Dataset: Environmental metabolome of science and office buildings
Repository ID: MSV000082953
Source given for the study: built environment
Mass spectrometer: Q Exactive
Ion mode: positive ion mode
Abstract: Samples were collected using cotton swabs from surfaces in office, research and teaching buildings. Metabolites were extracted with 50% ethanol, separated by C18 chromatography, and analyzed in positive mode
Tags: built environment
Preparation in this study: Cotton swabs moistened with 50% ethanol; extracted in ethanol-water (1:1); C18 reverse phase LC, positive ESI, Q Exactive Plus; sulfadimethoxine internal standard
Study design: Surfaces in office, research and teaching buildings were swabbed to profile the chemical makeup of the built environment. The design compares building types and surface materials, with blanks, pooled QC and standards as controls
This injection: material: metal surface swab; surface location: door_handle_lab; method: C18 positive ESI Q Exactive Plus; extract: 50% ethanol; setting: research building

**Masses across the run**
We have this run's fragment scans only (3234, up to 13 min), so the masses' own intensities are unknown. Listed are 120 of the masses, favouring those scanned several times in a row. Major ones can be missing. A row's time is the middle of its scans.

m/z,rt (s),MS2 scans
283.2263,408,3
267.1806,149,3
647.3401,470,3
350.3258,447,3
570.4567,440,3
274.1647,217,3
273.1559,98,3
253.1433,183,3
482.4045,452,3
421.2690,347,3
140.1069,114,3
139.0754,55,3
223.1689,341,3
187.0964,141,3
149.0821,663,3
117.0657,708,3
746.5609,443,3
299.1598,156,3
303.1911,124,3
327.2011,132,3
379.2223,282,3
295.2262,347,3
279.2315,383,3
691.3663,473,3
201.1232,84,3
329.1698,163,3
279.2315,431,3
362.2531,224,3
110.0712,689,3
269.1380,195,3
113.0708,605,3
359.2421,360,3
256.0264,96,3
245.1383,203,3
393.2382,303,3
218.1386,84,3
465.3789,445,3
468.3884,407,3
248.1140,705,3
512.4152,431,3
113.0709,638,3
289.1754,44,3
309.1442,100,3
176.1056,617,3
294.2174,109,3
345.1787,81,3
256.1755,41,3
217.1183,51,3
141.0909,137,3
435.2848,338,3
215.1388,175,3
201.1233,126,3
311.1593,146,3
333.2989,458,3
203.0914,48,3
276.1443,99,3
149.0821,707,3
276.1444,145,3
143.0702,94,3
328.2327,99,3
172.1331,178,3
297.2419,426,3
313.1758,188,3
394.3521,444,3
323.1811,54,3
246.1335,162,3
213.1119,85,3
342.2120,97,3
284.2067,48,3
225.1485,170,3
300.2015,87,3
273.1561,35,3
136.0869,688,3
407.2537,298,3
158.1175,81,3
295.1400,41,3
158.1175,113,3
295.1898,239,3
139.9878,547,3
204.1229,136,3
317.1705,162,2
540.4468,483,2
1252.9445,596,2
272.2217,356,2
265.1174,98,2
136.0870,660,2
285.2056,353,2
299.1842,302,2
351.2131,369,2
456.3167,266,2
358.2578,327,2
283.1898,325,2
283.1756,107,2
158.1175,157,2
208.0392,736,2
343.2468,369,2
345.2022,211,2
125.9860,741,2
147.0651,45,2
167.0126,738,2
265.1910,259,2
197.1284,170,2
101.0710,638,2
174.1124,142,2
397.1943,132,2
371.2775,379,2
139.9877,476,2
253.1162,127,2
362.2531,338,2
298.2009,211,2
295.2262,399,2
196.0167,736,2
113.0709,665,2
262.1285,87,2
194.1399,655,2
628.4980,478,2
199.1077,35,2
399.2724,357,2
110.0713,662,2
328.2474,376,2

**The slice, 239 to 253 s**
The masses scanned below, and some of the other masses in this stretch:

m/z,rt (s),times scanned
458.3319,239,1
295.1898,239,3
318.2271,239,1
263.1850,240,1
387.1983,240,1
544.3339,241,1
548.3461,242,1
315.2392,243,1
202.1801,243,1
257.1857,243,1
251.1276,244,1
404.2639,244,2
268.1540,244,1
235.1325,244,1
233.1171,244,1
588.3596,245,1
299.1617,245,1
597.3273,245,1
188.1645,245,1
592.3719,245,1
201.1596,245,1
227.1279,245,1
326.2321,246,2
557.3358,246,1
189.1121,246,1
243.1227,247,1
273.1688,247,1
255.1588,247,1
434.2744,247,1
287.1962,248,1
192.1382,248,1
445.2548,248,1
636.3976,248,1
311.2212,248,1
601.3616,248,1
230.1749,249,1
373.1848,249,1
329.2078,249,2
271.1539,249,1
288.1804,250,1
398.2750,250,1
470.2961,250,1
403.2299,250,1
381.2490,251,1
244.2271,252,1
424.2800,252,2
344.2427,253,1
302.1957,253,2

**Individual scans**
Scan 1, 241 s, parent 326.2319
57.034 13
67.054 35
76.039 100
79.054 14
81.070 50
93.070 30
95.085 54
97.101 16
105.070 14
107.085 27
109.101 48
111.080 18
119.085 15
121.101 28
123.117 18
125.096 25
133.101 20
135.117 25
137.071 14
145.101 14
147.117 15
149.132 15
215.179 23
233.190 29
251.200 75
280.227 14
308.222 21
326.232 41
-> Tentatively the lipid FA 16:2;O amide of glycine (C18H31NO4, [M+H]+).
Peak formulas, by exact mass:
- 57.034 C3H5O+
- 67.054 C5H7+
- 76.039 C2H6NO2+
- 79.054 C6H7+
- 81.070 C6H9+
- 93.070 C7H9+
- 95.085 C7H11+
- 97.101 C7H13+
- 105.070 C8H9+
- 107.085 C8H11+
- 109.101 C8H13+
- 111.080 C7H11O+
- 119.085 C9H11+
- 121.101 C9H13+
- 123.117 C9H15+
- 125.096 C8H13O+
- 133.101 C10H13+ (loss of C8H19NO4)
- 135.117 C10H15+ (loss of C8H17NO4)
- 145.101 C11H13+
- 147.117 C11H15+ (loss of C7H17NO4)
- 149.132 C11H17+ (loss of C7H15NO4)
- 215.179 C16H23+
- 233.190 C16H25O+ (loss of C2H7NO3)
- 251.200 C16H27O2+ (loss of C2H5NO2)
- 280.227 C17H30NO2+ (loss of CH2O2)
- 308.222 C18H30NO3+ (loss of H2O)
- 326.232 C18H32NO4+ precursor

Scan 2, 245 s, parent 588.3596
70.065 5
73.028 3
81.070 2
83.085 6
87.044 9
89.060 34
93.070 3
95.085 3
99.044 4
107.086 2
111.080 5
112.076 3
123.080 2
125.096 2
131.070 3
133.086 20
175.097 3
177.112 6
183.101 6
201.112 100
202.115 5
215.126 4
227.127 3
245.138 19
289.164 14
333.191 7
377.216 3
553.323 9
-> Ion C26H54NO13+, likely [M+NH4]+ of C26H50O13; structure open. Likely class: Fatty Acyls.
Peak formulas, by exact mass:
- 83.085 C6H11+
- 87.044 C4H7O2+
- 89.060 C4H9O2+
- 99.044 C5H7O2+
- 111.080 C7H11O+
- 133.086 C6H13O3+
- 177.112 C8H17O4+
- 183.101 C10H15O3+
- 201.112 C10H17O4+
- 245.138 C12H21O5+
- 289.164 C14H25O6+
- 553.323 C26H49O12+ (loss of H2O + NH3)
Candidates for C26H50O13 [M+NH4]+, with the chance of each:
- O=C(CCCCCCC(=O)OCCOCCOCCOCCOCCO)OCCOCCOCCOCCO (in silico) (0.19)
- something else (0.81)

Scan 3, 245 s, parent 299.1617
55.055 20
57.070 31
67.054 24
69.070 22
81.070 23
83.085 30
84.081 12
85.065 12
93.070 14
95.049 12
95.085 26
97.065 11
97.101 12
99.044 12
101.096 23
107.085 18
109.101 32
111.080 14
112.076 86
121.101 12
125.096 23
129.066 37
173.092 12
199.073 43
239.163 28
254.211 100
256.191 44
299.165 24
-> Low-mass fragments fit 173.092 C7H13N2O3+, 129.066 C5H9N2O2+, 125.096 C8H13O+, 121.101 C9H13+, 112.076 C6H10NO+, 111.080 C7H11O+, 109.101 C8H13+, 107.085 C8H11+, 101.096 C6H13O+, 99.044 C5H7O2+, 97.101 C7H13+, 97.065 C6H9O+, 95.085 C7H11+, 95.049 C6H7O+, 93.070 C7H9+, 85.065 C5H9O+, 84.081 C5H10N+, 83.085 C6H11+, 81.070 C6H9+, 69.070 C5H9+, 67.054 C5H7+, 57.070 C4H9+, 55.055 C4H7+. No confident formula. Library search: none.

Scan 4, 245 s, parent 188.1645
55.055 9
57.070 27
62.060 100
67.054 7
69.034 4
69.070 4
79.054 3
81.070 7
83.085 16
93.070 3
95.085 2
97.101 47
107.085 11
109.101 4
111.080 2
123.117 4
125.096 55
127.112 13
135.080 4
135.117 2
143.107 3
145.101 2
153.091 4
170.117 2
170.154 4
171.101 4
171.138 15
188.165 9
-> Ion formula C10H22NO2+; adduct and structure open.
Peak formulas, by exact mass:
- 55.055 C4H7+ (loss of C6H15NO2)
- 57.070 C4H9+ (loss of C6H13NO2)
- 62.060 C2H8NO+ (loss of C8H14O)
- 67.054 C5H7+
- 81.070 C6H9+
- 83.085 C6H11+ (loss of C4H11NO2)
- 97.101 C7H13+ (loss of C3H9NO2)
- 107.085 C8H11+
- 109.101 C8H13+
- 125.096 C8H13O+
- 127.112 C8H15O+ (loss of C2H7NO)
- 170.154 C10H20NO+ (loss of H2O)
- 171.138 C10H19O2+ (loss of NH3)
- 188.165 C10H22NO2+ precursor

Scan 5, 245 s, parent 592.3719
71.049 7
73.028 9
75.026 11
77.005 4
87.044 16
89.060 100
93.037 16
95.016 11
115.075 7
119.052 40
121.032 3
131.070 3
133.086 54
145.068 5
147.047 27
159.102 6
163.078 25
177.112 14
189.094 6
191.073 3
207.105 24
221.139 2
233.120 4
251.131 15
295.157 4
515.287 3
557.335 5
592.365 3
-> Ion formula probably C30H50N5O7+. The call may need more than this one scan.
Peak formulas, by exact mass:
- 71.049 C4H7O+
- 73.028 C3H5O2+
- 87.044 C4H7O2+
- 115.075 C6H11O2+
- 159.102 C8H15O3+
- 207.105 C15H13N+•
- 251.131 C17H17NO+•
- 557.335 C30H45N4O6+ (loss of H2O + NH3)
- 592.365 C30H50N5O7+ precursor

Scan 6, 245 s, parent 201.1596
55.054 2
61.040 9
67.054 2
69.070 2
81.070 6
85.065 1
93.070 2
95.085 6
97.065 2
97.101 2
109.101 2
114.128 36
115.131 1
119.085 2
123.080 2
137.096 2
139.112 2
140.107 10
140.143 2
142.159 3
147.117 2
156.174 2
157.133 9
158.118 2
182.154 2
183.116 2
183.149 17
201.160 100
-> Ion formula C10H21N2O2+; adduct and structure open.
Peak formulas, by exact mass:
- 55.054 C4H7+ (loss of C6H14N2O2)
- 67.054 C5H7+ (loss of C5H14N2O2)
- 69.070 C5H9+ (loss of C5H12N2O2)
- 81.070 C6H9+ (loss of C4H12N2O2)
- 93.070 C7H9+
- 95.085 C7H11+ (loss of C3H10N2O2)
- 97.065 C6H9O+ (loss of C4H12N2O)
- 97.101 C7H13+ (loss of C3H8N2O2)
- 109.101 C8H13+ (loss of C2H8N2O2)
- 114.128 C7H16N+ (loss of C3H5NO2)
- 119.085 C9H11+
- 123.080 C8H11O+
- 137.096 C9H13O+
- 139.112 C9H15O+ (loss of CH6N2O)
- 140.107 C8H14NO+ (loss of C2H7NO)
- 140.143 C9H18N+ (loss of CH3NO2)
- 142.159 C9H20N+ (loss of CHNO2)
- 157.133 C8H17N2O+ (loss of C2H4O)
- 158.118 C8H16NO2+ (loss of C2H5N)
- 183.149 C10H19N2O+ (loss of H2O)
- 201.160 C10H21N2O2+ precursor

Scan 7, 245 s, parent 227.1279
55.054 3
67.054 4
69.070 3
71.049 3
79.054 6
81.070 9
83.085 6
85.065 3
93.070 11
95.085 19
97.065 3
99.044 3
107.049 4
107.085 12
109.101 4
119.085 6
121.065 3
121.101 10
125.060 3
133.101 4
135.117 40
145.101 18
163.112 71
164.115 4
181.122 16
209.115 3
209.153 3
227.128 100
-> Level 3: related to the [M+H]+ ion of Dodecanedioic acid, O=C(O)CCCCCCCCCCC(=O)O, with -H4 (-4.0313 Da). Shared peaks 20, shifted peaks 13. So [M+H]+ of C12H18O4. The link is tentative.
Peak formulas, by exact mass:
- 55.054 C4H7+ (loss of C8H12O4)
- 67.054 C5H7+ (loss of C7H12O4)
- 69.070 C5H9+ (loss of C7H10O4)
- 71.049 C4H7O+ (loss of C8H12O3)
- 79.054 C6H7+ (loss of C6H12O4)
- 81.070 C6H9+ (loss of C6H10O4)
- 83.085 C6H11+ (loss of C6H8O4)
- 85.065 C5H9O+ (loss of C7H10O3)
- 93.070 C7H9+ (loss of C5H10O4)
- 95.085 C7H11+ (loss of C5H8O4)
- 97.065 C6H9O+ (loss of C6H10O3)
- 107.049 C7H7O+ (loss of C5H12O3)
- 107.085 C8H11+ (loss of C4H8O4)
- 109.101 C8H13+ (loss of C4H6O4)
- 119.085 C9H11+ (loss of C3H8O4)
- 121.065 C8H9O+ (loss of C4H10O3)
- 121.101 C9H13+ (loss of C3H6O4)
- 125.060 C7H9O2+ (loss of C5H10O2)
- 133.101 C10H13+ (loss of C2H6O4)
- 135.117 C10H15+ (loss of C2H4O4)
- 145.101 C11H13+
- 163.112 C11H15O+ (loss of CH2O2 + H2O)
- 181.122 C11H17O2+ (loss of CH2O2)
- 227.128 C12H19O4+ precursor

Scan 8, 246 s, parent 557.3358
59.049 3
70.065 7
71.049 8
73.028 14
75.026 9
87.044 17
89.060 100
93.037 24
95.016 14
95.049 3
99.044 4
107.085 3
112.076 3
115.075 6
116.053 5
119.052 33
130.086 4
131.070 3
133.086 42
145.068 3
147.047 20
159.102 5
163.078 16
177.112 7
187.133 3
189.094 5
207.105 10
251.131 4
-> Low-mass fragments fit 133.086 C6H13O3+, 115.075 C6H11O2+, 89.060 C4H9O2+, 87.044 C4H7O2+, 73.028 C3H5O2+, 71.049 C4H7O+, 70.065 C4H8N+. Commonly read as 133.086 (polyethylene glycol unit), 89.060 (polyethylene glycol unit), though other structures fit. No confident formula. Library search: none.

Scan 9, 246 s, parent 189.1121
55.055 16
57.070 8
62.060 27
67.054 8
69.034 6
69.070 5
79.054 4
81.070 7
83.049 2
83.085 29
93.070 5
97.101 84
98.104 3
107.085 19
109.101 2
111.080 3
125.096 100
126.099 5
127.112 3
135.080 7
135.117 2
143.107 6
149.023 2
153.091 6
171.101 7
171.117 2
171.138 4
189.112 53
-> [M+H]+ of Azelaic acid (C9H16O4); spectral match. C(CCCCCC(=O)O)CC(=O)O A positional isomer or stereoisomer could give the same spectrum. (Lipids and lipid-like molecules / Fatty Acyls).
Peak formulas, by exact mass:
- 55.055 C4H7+ (loss of C5H10O4)
- 67.054 C5H7+ (loss of C4H10O4)
- 69.034 C4H5O+ (loss of C5H12O3)
- 69.070 C5H9+ (loss of C4H8O4)
- 79.054 C6H7+
- 81.070 C6H9+ (loss of C3H8O4)
- 83.049 C5H7O+ (loss of C4H10O3)
- 83.085 C6H11+ (loss of C3H6O4)
- 93.070 C7H9+
- 97.101 C7H13+ (loss of C2H4O4)
- 107.085 C8H11+
- 109.101 C8H13+ (loss of CH4O4)
- 111.080 C7H11O+ (loss of C2H6O3)
- 125.096 C8H13O+ (loss of CH2O2 + H2O)
- 135.080 C9H11O+ (loss of 3 H2O)
- 143.107 C8H15O2+ (loss of CH2O2)
- 153.091 C9H13O2+ (loss of 2 H2O)
- 171.101 C9H15O3+ (loss of H2O)
- 189.112 C9H17O4+ precursor

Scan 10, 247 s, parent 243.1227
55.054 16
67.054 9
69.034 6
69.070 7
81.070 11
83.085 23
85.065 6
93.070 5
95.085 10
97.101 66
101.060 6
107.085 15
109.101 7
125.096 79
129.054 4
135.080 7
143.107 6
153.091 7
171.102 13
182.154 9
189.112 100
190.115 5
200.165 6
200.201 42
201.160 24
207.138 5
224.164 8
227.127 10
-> Ion formula C12H19O5+; adduct and structure open.
Peak formulas, by exact mass:
- 55.054 C4H7+ (loss of C8H12O5)
- 67.054 C5H7+ (loss of C7H12O5)
- 69.034 C4H5O+ (loss of C8H14O4)
- 69.070 C5H9+ (loss of C7H10O5)
- 81.070 C6H9+ (loss of C6H10O5)
- 83.085 C6H11+ (loss of C6H8O5)
- 85.065 C5H9O+ (loss of C7H10O4)
- 93.070 C7H9+ (loss of C5H10O5)
- 95.085 C7H11+ (loss of C5H8O5)
- 97.101 C7H13+ (loss of C5H6O5)
- 101.060 C5H9O2+ (loss of C7H10O3)
- 107.085 C8H11+ (loss of C4H8O5)
- 109.101 C8H13+ (loss of C4H6O5)
- 125.096 C8H13O+ (loss of C4H6O4)
- 129.054 C6H9O3+ (loss of C6H10O2)
- 135.080 C9H11O+ (loss of C3H8O4)
- 143.107 C8H15O2+ (loss of C4H4O3)
- 153.091 C9H13O2+ (loss of C3H6O3)
- 171.102 C9H15O3+ (loss of C3H4O2)
- 189.112 C9H17O4+ (loss of C3H2O)

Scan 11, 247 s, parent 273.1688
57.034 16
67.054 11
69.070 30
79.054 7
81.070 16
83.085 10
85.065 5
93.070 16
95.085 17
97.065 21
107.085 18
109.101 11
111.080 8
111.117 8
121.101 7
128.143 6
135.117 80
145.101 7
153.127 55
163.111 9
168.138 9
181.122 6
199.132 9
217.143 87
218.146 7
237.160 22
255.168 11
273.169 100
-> Ion C14H25O5+, likely [M+H]+ of C14H24O5; structure open.
Peak formulas, by exact mass:
- 57.034 C3H5O+
- 67.054 C5H7+
- 69.070 C5H9+
- 79.054 C6H7+ (loss of C8H18O5)
- 81.070 C6H9+ (loss of C8H16O5)
- 83.085 C6H11+ (loss of C8H14O5)
- 85.065 C5H9O+ (loss of C9H16O4)
- 93.070 C7H9+ (loss of C7H16O5)
- 95.085 C7H11+ (loss of C7H14O5)
- 97.065 C6H9O+ (loss of C8H16O4)
- 107.085 C8H11+ (loss of C6H14O5)
- 109.101 C8H13+ (loss of C6H12O5)
- 111.080 C7H11O+ (loss of C7H14O4)
- 111.117 C8H15+ (loss of C6H10O5)
- 121.101 C9H13+ (loss of C5H12O5)
- 135.117 C10H15+ (loss of C4H10O5)
- 145.101 C11H13+
- 153.127 C10H17O+ (loss of C4H8O4)
- 163.111 C11H15O+
- 181.122 C11H17O2+ (loss of C3H8O3)
- 199.132 C11H19O3+ (loss of C3H6O2)
- 217.143 C11H21O4+ (loss of C3H4O)
- 273.169 C14H25O5+ precursor

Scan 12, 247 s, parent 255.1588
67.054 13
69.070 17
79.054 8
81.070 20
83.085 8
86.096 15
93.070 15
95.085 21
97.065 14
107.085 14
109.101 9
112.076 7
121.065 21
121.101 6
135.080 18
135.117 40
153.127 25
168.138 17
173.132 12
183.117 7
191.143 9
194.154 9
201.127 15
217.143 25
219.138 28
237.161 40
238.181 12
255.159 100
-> Neutral losses: 2 H2O to 219.138, 3 H2O to 201.127, CH2O2 + H2O to 191.143, C6H10O4 to 109.101. Low-mass fragments fit 153.127 C10H17O+, 135.117 C10H15+, 135.080 C9H11O+, 121.101 C9H13+, 121.065 C8H9O+, 109.101 C8H13+, 107.085 C8H11+, 97.065 C6H9O+, 95.085 C7H11+, 93.070 C7H9+, 86.096 C5H12N+, 83.085 C6H11+, 81.070 C6H9+, 79.054 C6H7+, 69.070 C5H9+, 67.054 C5H7+. Commonly read as 86.096 (leucine or isoleucine immonium), though other structures fit. No confident formula. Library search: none.

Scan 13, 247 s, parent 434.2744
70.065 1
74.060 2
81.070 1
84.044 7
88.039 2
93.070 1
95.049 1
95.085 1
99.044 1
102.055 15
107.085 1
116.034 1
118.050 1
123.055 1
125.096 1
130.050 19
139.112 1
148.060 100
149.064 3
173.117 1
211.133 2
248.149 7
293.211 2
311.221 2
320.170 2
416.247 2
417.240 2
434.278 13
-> Low-mass fragments fit 148.060 C5H10NO4+, 130.050 C5H8NO3+, 102.055 C4H8NO2+, 84.044 C4H6NO+. Formula candidates: C21H40NO8+, score 0.69. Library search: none.

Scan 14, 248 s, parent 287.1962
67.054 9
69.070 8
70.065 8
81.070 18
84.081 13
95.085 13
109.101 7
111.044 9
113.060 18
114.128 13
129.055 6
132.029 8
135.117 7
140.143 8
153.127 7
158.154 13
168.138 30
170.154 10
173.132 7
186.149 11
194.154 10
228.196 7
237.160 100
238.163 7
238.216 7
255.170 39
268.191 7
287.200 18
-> Ion C14H27N2O4+, likely [M+H]+ of C14H26N2O4; structure open.
Peak formulas, by exact mass:
- 67.054 C5H7+
- 69.070 C5H9+
- 70.065 C4H8N+
- 81.070 C6H9+
- 84.081 C5H10N+
- 95.085 C7H11+ (loss of C7H16N2O4)
- 109.101 C8H13+ (loss of C6H14N2O4)
- 111.044 C6H7O2+ (loss of C8H20N2O2)
- 113.060 C6H9O2+ (loss of C8H18N2O2)
- 114.128 C7H16N+ (loss of C7H11NO4)
- 129.055 C6H9O3+ (loss of C8H18N2O)
- 132.029 C4H6NO4+ (loss of C10H21N)
- 135.117 C10H15+ (loss of C4H12N2O4)
- 140.143 C9H18N+ (loss of C5H9NO4)
- 153.127 C10H17O+ (loss of C4H10N2O3)
- 158.154 C9H20NO+ (loss of C5H7NO3)
- 168.138 C10H18NO+ (loss of C4H9NO3)
- 170.154 C10H20NO+ (loss of C4H7NO3)
- 173.132 C13H17+
- 186.149 C10H20NO2+ (loss of C4H7NO2)
- 194.154 C12H20NO+ (loss of C2H7NO3)
- 228.196 C13H26NO2+ (loss of CHNO2)
- 237.160 C13H21N2O2+
- 255.170 C13H23N2O3+ (loss of CH4O)

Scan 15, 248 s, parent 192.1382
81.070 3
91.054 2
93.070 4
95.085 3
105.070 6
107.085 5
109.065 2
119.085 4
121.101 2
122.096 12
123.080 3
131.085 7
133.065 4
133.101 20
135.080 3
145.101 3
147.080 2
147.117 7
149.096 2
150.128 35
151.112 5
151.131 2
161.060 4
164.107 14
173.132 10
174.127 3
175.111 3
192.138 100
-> Ion C12H18NO+, likely [M+H]+ of C12H17NO; structure open.
Peak formulas, by exact mass:
- 81.070 C6H9+ (loss of C6H9NO)
- 91.054 C7H7+ (loss of C5H11NO)
- 93.070 C7H9+ (loss of C5H9NO)
- 95.085 C7H11+ (loss of C5H7NO)
- 105.070 C8H9+ (loss of C4H9NO)
- 107.085 C8H11+ (loss of C4H7NO)
- 109.065 C7H9O+ (loss of C5H9N)
- 119.085 C9H11+ (loss of C3H7NO)
- 121.101 C9H13+ (loss of C3H5NO)
- 122.096 C8H12N+ (loss of C4H6O)
- 123.080 C8H11O+ (loss of C4H7N)
- 131.085 C10H11+ (loss of C2H7NO)
- 133.065 C9H9O+ (loss of C3H9N)
- 133.101 C10H13+ (loss of C2H5NO)
- 135.080 C9H11O+ (loss of C3H7N)
- 145.101 C11H13+ (loss of CH5NO)
- 147.080 C10H11O+ (loss of C2H7N)
- 147.117 C11H15+ (loss of CH3NO)
- 149.096 C10H13O+ (loss of C2H5N)
- 150.128 C10H16N+ (loss of C2H2O)
- 151.112 C10H15O+ (loss of C2H3N)
- 164.107 C10H14NO+ (loss of C2H4)
- 174.127 C12H16N+ (loss of H2O)
- 175.111 C12H15O+ (loss of NH3)
- 192.138 C12H18NO+ precursor
Candidates for C12H17NO [M+H]+, with the chance of each:
- N-(2,6-Diethylphenyl)acetamide, CCc1cccc(CC)c1NC(C)=O (0.28)
- something else (0.72)

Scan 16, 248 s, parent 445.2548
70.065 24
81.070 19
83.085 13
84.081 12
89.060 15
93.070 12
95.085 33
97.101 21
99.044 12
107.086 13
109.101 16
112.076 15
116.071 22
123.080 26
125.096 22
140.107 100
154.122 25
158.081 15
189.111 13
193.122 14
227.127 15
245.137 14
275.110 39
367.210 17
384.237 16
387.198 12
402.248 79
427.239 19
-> Ion C21H37N2O8+, likely [M+H]+ of C21H36N2O8; structure open.
Peak formulas, by exact mass:
- 70.065 C4H8N+
- 81.070 C6H9+
- 83.085 C6H11+
- 84.081 C5H10N+
- 89.060 C4H9O2+
- 93.070 C7H9+
- 95.085 C7H11+
- 97.101 C7H13+
- 99.044 C5H7O2+
- 107.086 C8H11+
- 109.101 C8H13+
- 112.076 C6H10NO+
- 116.071 C5H10NO2+
- 123.080 C8H11O+
- 125.096 C8H13O+
- 140.107 C8H14NO+
- 154.122 C9H16NO+
- 158.081 C7H12NO3+
- 193.122 C12H17O2+
- 227.127 C12H19O4+
- 384.237 C20H34NO6+ (loss of CH3NO2)
- 402.248 C20H36NO7+ (loss of HNCO)

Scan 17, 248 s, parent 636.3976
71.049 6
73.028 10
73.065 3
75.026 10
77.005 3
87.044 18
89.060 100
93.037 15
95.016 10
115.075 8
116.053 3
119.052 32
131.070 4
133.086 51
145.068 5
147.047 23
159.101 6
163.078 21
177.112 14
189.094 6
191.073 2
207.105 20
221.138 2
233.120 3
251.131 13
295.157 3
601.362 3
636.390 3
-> Low-mass fragments fit 159.101 C8H15O3+, 133.086 C6H13O3+, 115.075 C6H11O2+, 89.060 C4H9O2+, 87.044 C4H7O2+, 73.028 C3H5O2+, 71.049 C4H7O+. Commonly read as 133.086 (polyethylene glycol unit), 89.060 (polyethylene glycol unit), though other structures fit. No confident formula. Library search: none.

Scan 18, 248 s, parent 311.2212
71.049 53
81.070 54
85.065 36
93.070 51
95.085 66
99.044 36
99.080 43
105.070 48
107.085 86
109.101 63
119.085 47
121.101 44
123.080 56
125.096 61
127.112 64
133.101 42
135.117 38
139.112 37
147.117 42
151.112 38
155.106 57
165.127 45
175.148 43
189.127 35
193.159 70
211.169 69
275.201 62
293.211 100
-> Ion formula C18H31O4+; adduct and structure open.
Peak formulas, by exact mass:
- 71.049 C4H7O+
- 81.070 C6H9+
- 85.065 C5H9O+
- 93.070 C7H9+
- 95.085 C7H11+
- 99.044 C5H7O2+
- 99.080 C6H11O+
- 105.070 C8H9+
- 107.085 C8H11+
- 109.101 C8H13+
- 119.085 C9H11+ (loss of C9H20O4)
- 121.101 C9H13+ (loss of C9H18O4)
- 123.080 C8H11O+ (loss of C10H20O3)
- 125.096 C8H13O+ (loss of C10H18O3)
- 127.112 C8H15O+ (loss of C10H16O3)
- 133.101 C10H13+ (loss of C8H18O4)
- 135.117 C10H15+ (loss of C8H16O4)
- 139.112 C9H15O+ (loss of C9H16O3)
- 147.117 C11H15+ (loss of C7H16O4)
- 151.112 C10H15O+ (loss of C8H16O3)
- 155.106 C9H15O2+ (loss of C9H16O2)
- 165.127 C11H17O+ (loss of C7H14O3)
- 175.148 C13H19+ (loss of C5H12O4)
- 193.159 C13H21O+ (loss of C5H10O3)
- 211.169 C13H23O2+ (loss of C5H8O2)
- 275.201 C18H27O2+ (loss of 2 H2O)
- 293.211 C18H29O3+ (loss of H2O)

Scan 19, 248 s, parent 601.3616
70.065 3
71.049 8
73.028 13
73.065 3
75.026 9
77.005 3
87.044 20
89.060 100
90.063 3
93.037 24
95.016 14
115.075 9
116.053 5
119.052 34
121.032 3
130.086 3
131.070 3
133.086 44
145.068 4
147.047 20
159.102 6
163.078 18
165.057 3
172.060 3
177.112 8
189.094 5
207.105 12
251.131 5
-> Low-mass fragments fit 159.102 C8H15O3+, 133.086 C6H13O3+, 115.075 C6H11O2+, 89.060 C4H9O2+, 87.044 C4H7O2+, 73.028 C3H5O2+, 71.049 C4H7O+. Commonly read as 133.086 (polyethylene glycol unit), 89.060 (polyethylene glycol unit), though other structures fit. No confident formula. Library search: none.

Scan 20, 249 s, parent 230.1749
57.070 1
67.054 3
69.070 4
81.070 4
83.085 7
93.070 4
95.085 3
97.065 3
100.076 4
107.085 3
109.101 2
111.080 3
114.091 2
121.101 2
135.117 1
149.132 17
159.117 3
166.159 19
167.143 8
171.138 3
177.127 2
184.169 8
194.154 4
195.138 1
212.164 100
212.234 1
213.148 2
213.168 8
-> Ion C12H24NO3+, likely [M+H]+ of C12H23NO3; structure open. Likely class: Fatty Acyls.
Peak formulas, by exact mass:
- 69.070 C5H9+ (loss of C7H15NO3)
- 81.070 C6H9+ (loss of C6H15NO3)
- 83.085 C6H11+ (loss of C6H13NO3)
- 149.132 C11H17+
- 166.159 C11H20N+ (loss of CH2O2 + H2O)
- 167.143 C11H19O+ (loss of CH5NO2)
- 184.169 C11H22NO+ (loss of CH2O2)
- 194.154 C12H20NO+ (loss of 2 H2O)
- 212.164 C12H22NO2+ (loss of H2O)
Candidates for C12H23NO3 [M+H]+, with the chance of each:
- 12-amino-12-oxododecanoic acid, NC(=O)CCCCCCCCCCC(=O)O (in silico) (0.21)
- something else (0.79)

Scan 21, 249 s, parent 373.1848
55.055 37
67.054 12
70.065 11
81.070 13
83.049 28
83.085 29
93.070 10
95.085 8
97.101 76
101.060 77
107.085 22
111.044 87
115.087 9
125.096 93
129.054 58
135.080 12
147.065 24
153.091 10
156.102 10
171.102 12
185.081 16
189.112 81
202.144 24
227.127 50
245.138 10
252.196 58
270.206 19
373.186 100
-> Neutral losses: C6H10O4 to 227.127. Low-mass fragments fit 171.102 C9H15O3+, 156.102 C8H14NO2+, 147.065 C6H11O4+, 135.080 C9H11O+, 129.054 C6H9O3+, 125.096 C8H13O+, 115.087 C5H11N2O+, 111.044 C6H7O2+, 107.085 C8H11+, 101.060 C5H9O2+, 97.101 C7H13+, 95.085 C7H11+, 93.070 C7H9+, 83.085 C6H11+, 83.049 C5H7O+, 81.070 C6H9+, 70.065 C4H8N+, 67.054 C5H7+, 55.055 C4H7+. No confident formula. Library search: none.

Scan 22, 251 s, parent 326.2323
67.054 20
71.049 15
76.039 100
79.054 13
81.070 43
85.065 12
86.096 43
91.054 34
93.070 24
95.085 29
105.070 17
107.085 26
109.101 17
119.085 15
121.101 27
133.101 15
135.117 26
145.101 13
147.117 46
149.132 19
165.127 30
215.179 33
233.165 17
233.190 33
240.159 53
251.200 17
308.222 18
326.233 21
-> Ion formula C18H32NO4+; adduct and structure open. Likely class: Carboxylic acids and derivatives.
Peak formulas, by exact mass:
- 67.054 C5H7+
- 71.049 C4H7O+
- 76.039 C2H6NO2+
- 79.054 C6H7+
- 81.070 C6H9+
- 85.065 C5H9O+
- 86.096 C5H12N+
- 91.054 C7H7+
- 93.070 C7H9+
- 95.085 C7H11+
- 105.070 C8H9+
- 107.085 C8H11+
- 109.101 C8H13+
- 119.085 C9H11+
- 121.101 C9H13+
- 133.101 C10H13+ (loss of C8H19NO4)
- 135.117 C10H15+ (loss of C8H17NO4)
- 145.101 C11H13+
- 147.117 C11H15+ (loss of C7H17NO4)
- 149.132 C11H17+ (loss of C7H15NO4)
- 165.127 C11H17O+ (loss of C7H15NO3)
- 215.179 C16H23+
- 233.190 C16H25O+ (loss of C2H7NO3)
- 240.159 C13H22NO3+ (loss of C5H10O)
- 251.200 C16H27O2+ (loss of C2H5NO2)
- 308.222 C18H30NO3+ (loss of H2O)
- 326.233 C18H32NO4+ precursor

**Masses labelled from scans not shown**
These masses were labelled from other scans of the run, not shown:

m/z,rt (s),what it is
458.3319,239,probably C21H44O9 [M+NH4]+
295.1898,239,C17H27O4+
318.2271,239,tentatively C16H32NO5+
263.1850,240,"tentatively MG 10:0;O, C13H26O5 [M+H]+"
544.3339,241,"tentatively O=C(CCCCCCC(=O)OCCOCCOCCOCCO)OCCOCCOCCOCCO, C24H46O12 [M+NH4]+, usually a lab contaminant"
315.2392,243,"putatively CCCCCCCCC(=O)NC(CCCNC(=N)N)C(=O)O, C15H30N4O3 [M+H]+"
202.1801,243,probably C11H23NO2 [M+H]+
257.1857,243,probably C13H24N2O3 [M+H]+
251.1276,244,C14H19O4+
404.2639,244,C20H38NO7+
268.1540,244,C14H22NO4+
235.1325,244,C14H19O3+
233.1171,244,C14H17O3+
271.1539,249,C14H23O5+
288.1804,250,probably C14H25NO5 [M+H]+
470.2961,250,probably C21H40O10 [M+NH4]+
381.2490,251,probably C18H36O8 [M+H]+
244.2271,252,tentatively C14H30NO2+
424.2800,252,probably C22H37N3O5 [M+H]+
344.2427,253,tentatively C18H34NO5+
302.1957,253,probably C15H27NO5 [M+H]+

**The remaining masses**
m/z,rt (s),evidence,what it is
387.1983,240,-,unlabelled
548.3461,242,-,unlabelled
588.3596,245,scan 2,probably C26H50O13 [M+NH4]+
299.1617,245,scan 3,unlabelled
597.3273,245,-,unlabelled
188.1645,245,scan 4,C10H22NO2+
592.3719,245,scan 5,tentatively C30H50N5O7+
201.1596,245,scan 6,C10H21N2O2+
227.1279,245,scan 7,probably C12H18O4 [M+H]+
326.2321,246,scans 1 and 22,"tentatively FA 16:2;O amide of glycine, C18H31NO4 [M+H]+"
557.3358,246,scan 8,unlabelled
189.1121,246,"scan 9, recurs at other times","putatively Azelaic acid, C9H16O4 [M+H]+ (perhaps background, or a peak's tail)"
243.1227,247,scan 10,C12H19O5+
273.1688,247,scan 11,probably C14H24O5 [M+H]+
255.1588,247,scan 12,unlabelled
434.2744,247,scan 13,unlabelled
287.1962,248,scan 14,probably C14H26N2O4 [M+H]+
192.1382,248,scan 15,probably C12H17NO [M+H]+
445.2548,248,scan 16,probably C21H36N2O8 [M+H]+
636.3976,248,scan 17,unlabelled
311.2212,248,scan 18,C18H31O4+
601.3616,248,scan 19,unlabelled
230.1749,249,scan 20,probably C12H23NO3 [M+H]+
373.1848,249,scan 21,unlabelled
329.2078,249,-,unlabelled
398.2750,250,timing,probably [M+NH4]+ of the molecule that gives 381.2490 (C18H36O8)
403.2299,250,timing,probably [M+Na]+ of the molecule that gives 381.2490 (C18H36O8)

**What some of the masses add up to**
- At 251 s, 3 masses probably come from one molecule, C18H36O8: 381.2490 [M+H]+, 403.2299 [M+Na]+ and 398.2750 [M+NH4]+.